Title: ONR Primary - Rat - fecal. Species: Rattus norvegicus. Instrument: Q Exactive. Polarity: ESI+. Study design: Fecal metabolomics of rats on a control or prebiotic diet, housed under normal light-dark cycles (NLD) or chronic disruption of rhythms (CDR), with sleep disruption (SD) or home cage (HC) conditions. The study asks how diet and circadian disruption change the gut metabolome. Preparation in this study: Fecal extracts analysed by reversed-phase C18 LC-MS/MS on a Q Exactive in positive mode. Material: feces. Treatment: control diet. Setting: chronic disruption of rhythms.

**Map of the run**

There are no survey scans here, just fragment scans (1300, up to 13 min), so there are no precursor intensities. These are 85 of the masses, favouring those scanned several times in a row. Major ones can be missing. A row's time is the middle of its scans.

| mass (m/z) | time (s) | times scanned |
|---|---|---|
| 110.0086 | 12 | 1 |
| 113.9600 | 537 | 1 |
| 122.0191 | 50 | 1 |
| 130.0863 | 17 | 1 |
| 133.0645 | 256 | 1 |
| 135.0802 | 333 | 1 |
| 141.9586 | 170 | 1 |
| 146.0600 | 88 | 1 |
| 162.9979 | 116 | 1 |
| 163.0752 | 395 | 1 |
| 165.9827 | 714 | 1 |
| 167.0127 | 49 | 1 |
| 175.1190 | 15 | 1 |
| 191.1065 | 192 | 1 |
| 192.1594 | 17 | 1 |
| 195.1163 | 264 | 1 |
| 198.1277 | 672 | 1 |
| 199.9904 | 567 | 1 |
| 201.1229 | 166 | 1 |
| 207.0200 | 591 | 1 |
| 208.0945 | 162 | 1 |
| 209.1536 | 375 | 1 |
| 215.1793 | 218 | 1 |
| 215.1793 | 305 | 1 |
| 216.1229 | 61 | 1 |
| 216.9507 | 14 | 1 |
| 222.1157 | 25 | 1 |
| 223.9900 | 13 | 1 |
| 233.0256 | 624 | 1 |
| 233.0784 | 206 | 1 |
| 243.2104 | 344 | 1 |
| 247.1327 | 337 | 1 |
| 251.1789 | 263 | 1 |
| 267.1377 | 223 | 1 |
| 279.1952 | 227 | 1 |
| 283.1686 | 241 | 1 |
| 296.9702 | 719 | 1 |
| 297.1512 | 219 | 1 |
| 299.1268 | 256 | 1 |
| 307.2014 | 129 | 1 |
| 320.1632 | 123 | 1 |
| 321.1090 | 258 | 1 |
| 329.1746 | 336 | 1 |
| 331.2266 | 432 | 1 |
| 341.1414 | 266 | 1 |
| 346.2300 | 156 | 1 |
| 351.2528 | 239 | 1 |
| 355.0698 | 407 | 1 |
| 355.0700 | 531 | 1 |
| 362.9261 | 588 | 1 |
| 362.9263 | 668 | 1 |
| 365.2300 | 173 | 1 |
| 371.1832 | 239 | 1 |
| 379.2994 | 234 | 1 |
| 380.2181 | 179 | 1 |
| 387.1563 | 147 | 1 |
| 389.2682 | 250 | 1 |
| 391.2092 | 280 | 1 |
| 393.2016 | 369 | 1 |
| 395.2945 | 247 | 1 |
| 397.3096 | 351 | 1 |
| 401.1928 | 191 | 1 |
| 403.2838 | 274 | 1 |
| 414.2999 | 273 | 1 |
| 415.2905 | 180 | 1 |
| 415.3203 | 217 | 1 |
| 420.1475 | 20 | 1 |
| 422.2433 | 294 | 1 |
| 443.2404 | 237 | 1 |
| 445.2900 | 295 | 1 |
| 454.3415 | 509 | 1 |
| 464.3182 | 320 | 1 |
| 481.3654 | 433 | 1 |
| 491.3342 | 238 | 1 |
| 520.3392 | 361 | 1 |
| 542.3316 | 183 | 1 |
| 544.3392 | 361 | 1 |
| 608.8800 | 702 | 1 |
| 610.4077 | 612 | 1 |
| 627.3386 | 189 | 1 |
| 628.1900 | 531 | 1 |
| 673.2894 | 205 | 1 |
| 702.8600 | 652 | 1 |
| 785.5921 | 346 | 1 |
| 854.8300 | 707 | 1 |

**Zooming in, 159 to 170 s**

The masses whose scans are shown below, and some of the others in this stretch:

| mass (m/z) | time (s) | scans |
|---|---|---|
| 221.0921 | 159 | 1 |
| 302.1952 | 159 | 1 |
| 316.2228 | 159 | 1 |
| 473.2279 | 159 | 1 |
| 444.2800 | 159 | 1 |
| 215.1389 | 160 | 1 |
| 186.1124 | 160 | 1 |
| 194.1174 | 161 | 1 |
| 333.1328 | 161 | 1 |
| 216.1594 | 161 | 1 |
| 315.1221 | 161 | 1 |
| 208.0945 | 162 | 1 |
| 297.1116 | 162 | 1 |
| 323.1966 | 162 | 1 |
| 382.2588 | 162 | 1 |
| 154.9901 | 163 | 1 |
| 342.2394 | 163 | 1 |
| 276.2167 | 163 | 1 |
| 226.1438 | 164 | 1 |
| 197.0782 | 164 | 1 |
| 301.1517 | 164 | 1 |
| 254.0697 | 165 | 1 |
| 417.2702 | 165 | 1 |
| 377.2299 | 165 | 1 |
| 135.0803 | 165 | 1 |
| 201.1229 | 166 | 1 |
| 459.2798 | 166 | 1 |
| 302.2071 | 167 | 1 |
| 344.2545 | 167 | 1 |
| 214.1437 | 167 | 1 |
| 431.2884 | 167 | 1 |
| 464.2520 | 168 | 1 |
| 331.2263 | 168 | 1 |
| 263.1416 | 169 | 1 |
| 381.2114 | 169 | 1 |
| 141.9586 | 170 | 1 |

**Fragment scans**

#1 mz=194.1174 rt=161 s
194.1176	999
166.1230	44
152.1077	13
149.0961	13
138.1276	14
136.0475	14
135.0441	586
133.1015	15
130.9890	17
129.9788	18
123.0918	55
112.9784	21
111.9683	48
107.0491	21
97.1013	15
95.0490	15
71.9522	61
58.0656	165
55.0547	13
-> [M]+ of C11H16NO2; a weak lead is (4-carboxyphenyl)methyl-trimethylazanium, C[N+](C)(C)Cc1ccc(C(=O)O)cc1 or something close to it.
Candidates for C11H16NO2 [M]+, with the chance of each: (4-carboxyphenyl)methyl-trimethylazanium, C[N+](C)(C)Cc1ccc(C(=O)O)cc1 (0.29); (3-carboxyphenyl)methyl-trimethylazanium, C[N+](C)(C)Cc1cccc(C(=O)O)c1 (0.03); something else (0.68)
Fragment ions: 58.0656 C3H8N+; 135.0441 C8H7O2+ (C3H9N lost); 166.1230 C10H16NO+ (CO lost); 194.1176 C11H16NO2+ precursor

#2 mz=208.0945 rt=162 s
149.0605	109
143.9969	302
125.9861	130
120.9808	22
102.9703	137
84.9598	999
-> The ion is C9H15NNaO3+. Another ion of the same compound would help confirm this. Much of the strong signal is not assigned to this ion.

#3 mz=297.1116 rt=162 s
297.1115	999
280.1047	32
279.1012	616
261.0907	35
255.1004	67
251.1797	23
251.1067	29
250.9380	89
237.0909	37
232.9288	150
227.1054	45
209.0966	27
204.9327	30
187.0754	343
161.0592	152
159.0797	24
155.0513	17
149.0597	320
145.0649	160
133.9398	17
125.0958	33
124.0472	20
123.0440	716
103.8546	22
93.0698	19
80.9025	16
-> C18H17O4+; most likely C18H16O4 as [M+H]+. No structure assigned.
Fragment ions: 123.0440 C7H7O2+; 145.0649 C10H9O+; 149.0597 C9H9O2+; 161.0592 C10H9O2+; 187.0754 C12H11O2+; 237.0909 C16H13O2+ (C2H4O2 lost); 251.1067 C17H15O2+ (CH2O2 lost); 261.0907 C18H13O2+ (2 H2O lost); 279.1012 C18H15O3+ (H2O lost); 297.1115 C18H17O4+ precursor

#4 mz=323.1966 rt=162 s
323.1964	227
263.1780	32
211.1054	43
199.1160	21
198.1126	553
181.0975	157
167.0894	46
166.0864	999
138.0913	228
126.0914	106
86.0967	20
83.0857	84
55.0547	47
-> Tentative composition C17H27N2O4+. The call may need more than this one scan.
Fragment ions: 55.0547 C4H7+; 83.0857 C6H11+; 126.0914 C7H12NO+; 138.0913 C8H12NO+; 166.0864 C9H12NO2+; 181.0975 C9H13N2O2+; 198.1126 C10H16NO3+; 323.1964 C17H27N2O4+ precursor

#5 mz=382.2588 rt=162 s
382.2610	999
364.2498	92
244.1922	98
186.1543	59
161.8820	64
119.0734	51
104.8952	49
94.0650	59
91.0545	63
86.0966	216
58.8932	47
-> Tentative composition C21H36NO5+.
Candidates for C21H35NO5 [M+H]+, with the chance of each: CCN(CC)CCC(OC(=O)O)C(CCO)CCCOCc1ccccc1 (0.13); something else (0.87)
Fragment ions: 86.0966 C5H12N+; 91.0545 C7H7+; 94.0650 C6H8N+; 119.0734 C8H9N+•; 364.2498 C21H34NO4+ (H2O lost); 382.2610 C21H36NO5+ precursor

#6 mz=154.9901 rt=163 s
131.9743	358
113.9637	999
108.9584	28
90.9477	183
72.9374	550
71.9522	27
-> Likely inorganic or metal-containing ion.

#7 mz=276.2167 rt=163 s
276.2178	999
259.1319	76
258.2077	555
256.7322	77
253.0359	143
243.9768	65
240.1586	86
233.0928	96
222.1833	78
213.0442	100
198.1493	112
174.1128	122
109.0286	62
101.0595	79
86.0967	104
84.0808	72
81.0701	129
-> Tentative composition C14H30NO4+.

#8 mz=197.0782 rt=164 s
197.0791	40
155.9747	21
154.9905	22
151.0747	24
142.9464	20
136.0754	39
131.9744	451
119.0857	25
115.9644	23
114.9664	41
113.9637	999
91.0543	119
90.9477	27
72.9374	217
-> Likely inorganic or metal-containing ion.

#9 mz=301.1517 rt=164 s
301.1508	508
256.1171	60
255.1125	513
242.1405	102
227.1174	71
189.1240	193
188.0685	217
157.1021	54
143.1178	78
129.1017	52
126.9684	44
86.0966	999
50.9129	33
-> Tentative composition C15H22N2NaO3+.
Fragment ions: 86.0966 C5H12N+; 129.1017 C6H13N2O+; 143.1178 C7H15N2O+; 157.1021 C12H13+; 188.0685 C9H11NNaO2+; 189.1240 C8H17N2O3+; 227.1174 C14H15N2O+; 301.1508 C15H22N2NaO3+ precursor

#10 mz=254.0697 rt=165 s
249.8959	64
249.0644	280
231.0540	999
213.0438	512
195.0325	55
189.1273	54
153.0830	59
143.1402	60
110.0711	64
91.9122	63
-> Likely metal adduct ion.

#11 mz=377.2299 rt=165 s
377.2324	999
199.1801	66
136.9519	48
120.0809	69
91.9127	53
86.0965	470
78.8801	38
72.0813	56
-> Fragments with one fitting formula: 120.0809 C8H10N+, 86.0965 C5H12N+, 72.0813 C4H10N+. Possible markers: 86.0965 (leucine or isoleucine immonium). No confident formula. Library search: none.

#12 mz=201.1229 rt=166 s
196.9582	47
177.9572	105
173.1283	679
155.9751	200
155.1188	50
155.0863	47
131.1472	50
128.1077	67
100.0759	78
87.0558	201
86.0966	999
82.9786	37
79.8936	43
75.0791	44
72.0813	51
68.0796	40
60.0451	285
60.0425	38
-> C9H17N2O3+; most likely C9H16N2O3 as [M+H]+. No structure assigned. Class: Carboxylic acids and derivatives.
Candidates for C9H16N2O3 [M+H]+, with the chance of each: Cyclo-(Ile-Ser), CCC(C)C1NC(=O)C(CO)NC1=O (0.25); CC(C)CC1N=C(O)C(CO)N=C1O (0.19); something else (0.56)
Fragment ions: 60.0451 C2H6NO+; 72.0813 C4H10N+; 86.0966 C5H12N+; 87.0558 C3H7N2O+; 100.0759 C5H10NO+; 128.1077 C7H14NO+ (C2H3NO2 lost); 155.1188 C8H15N2O+ (CH2O2 lost); 173.1283 C8H17N2O2+ (CO lost)

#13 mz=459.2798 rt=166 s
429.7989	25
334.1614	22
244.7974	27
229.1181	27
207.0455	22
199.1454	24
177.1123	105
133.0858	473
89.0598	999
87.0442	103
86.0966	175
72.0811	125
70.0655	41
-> Fragments with one fitting formula: 133.0858 C6H13O3+, 89.0598 C4H9O2+, 87.0442 C4H7O2+, 86.0966 C5H12N+, 72.0811 C4H10N+. Possible markers: 133.0858 (polyethylene glycol unit), 89.0598 (polyethylene glycol unit), 86.0966 (leucine or isoleucine immonium). No confident formula. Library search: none.

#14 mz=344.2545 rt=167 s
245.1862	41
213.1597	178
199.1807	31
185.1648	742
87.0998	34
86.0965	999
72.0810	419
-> C17H34N3O4+; most likely C17H33N3O4 as [M+H]+. No structure assigned. Class: Polypeptides.
Candidates for C17H33N3O4 [M+H]+, with the chance of each: Val-Ile-Ile, CCC(C)C(NC(=O)C(NC(=O)C(N)C(C)C)C(C)CC)C(=O)O (0.06); Val-Ile-Leu, CCC(C)C(NC(=O)C(N)C(C)C)C(=O)NC(CC(C)C)C(=O)O (0.04); Val-Leu-Ile, CCC(C)C(NC(=O)C(CC(C)C)NC(=O)C(N)C(C)C)C(=O)O (0.03); something else (0.87)
Fragment ions: 72.0810 C4H10N+; 86.0965 C5H12N+; 185.1648 C10H21N2O+; 213.1597 C11H21N2O2+; 245.1862 C12H25N2O3+ (C5H9NO lost)

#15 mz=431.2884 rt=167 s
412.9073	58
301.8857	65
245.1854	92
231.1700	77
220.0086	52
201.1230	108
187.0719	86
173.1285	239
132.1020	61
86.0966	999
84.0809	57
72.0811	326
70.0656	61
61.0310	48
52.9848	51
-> Fragments with one fitting formula: 173.1285 C8H17N2O2+, 132.1020 C6H14NO2+, 86.0966 C5H12N+, 84.0809 C5H10N+, 72.0811 C4H10N+, 70.0656 C4H8N+. Possible markers: 86.0966 (leucine or isoleucine immonium). Candidate ion formulas, none certain: C25H39N2O4+ 0.16. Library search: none.

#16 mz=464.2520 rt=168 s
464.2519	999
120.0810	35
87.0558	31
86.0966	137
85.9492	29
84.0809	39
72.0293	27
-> C25H35N3NaO4+; most likely C25H35N3O4 as [M+Na]+. No structure assigned. Another ion of the same compound would help confirm this.
Fragment ions: 84.0809 C5H10N+; 86.0966 C5H12N+; 87.0558 C3H7N2O+; 120.0810 C8H10N+; 464.2519 C25H35N3NaO4+ precursor

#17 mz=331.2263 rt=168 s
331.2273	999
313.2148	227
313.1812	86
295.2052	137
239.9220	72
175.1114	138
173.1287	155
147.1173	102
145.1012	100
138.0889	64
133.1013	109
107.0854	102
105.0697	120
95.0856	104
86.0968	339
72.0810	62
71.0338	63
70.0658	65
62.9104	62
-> Neutral losses: 2 H2O to 295.2052. Fragments with one fitting formula: 147.1173 C11H15+, 145.1012 C11H13+, 133.1013 C10H13+, 107.0854 C8H11+, 105.0697 C8H9+, 95.0856 C7H11+, 86.0968 C5H12N+, 72.0810 C4H10N+, 70.0658 C4H8N+. Possible markers: 86.0968 (leucine or isoleucine immonium), 70.0658 (proline immonium). No confident formula. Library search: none.

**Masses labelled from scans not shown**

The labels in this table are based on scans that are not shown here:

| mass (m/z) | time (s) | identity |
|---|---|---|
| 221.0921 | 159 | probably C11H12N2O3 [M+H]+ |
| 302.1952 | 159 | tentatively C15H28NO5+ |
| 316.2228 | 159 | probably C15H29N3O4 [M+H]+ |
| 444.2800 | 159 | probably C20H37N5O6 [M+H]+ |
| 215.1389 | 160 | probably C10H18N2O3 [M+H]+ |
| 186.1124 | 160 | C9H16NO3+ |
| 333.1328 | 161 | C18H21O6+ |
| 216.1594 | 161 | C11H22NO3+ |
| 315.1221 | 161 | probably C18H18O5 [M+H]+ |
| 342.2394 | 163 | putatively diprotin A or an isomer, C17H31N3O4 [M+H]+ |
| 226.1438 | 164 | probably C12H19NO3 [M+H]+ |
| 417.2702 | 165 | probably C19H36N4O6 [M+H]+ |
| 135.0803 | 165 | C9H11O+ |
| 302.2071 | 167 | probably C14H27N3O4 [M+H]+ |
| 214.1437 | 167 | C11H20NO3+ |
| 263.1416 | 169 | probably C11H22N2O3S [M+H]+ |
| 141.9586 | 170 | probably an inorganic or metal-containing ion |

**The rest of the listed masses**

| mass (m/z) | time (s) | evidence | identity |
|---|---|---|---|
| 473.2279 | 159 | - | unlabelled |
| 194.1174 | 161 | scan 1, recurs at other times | tentatively (4-carboxyphenyl)methyl-trimethylazanium or an isomer, C11H16NO2 [M]+, usually a lab contaminant (perhaps background, or a peak's tail) |
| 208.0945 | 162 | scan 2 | probably C9H15NNaO3+ (the spectrum may be mixed) |
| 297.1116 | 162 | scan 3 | probably C18H16O4 [M+H]+ |
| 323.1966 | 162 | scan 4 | tentatively C17H27N2O4+ |
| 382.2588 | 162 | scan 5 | tentatively C21H36NO5+ |
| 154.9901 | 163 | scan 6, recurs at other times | probably an inorganic or metal-containing ion (perhaps background, or a peak's tail) |
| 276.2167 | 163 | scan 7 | tentatively C14H30NO4+ |
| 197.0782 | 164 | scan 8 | probably an inorganic or metal-containing ion |
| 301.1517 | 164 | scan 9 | tentatively C15H22N2NaO3+ |
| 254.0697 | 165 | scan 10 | probably a metal adduct ion |
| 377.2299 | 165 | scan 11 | unlabelled |
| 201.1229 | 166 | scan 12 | probably C9H16N2O3 [M+H]+ |
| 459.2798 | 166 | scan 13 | unlabelled |
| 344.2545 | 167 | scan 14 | probably C17H33N3O4 [M+H]+ |
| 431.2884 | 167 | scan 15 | unlabelled |
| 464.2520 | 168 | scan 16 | probably C25H35N3O4 [M+Na]+ |
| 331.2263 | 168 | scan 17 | unlabelled |
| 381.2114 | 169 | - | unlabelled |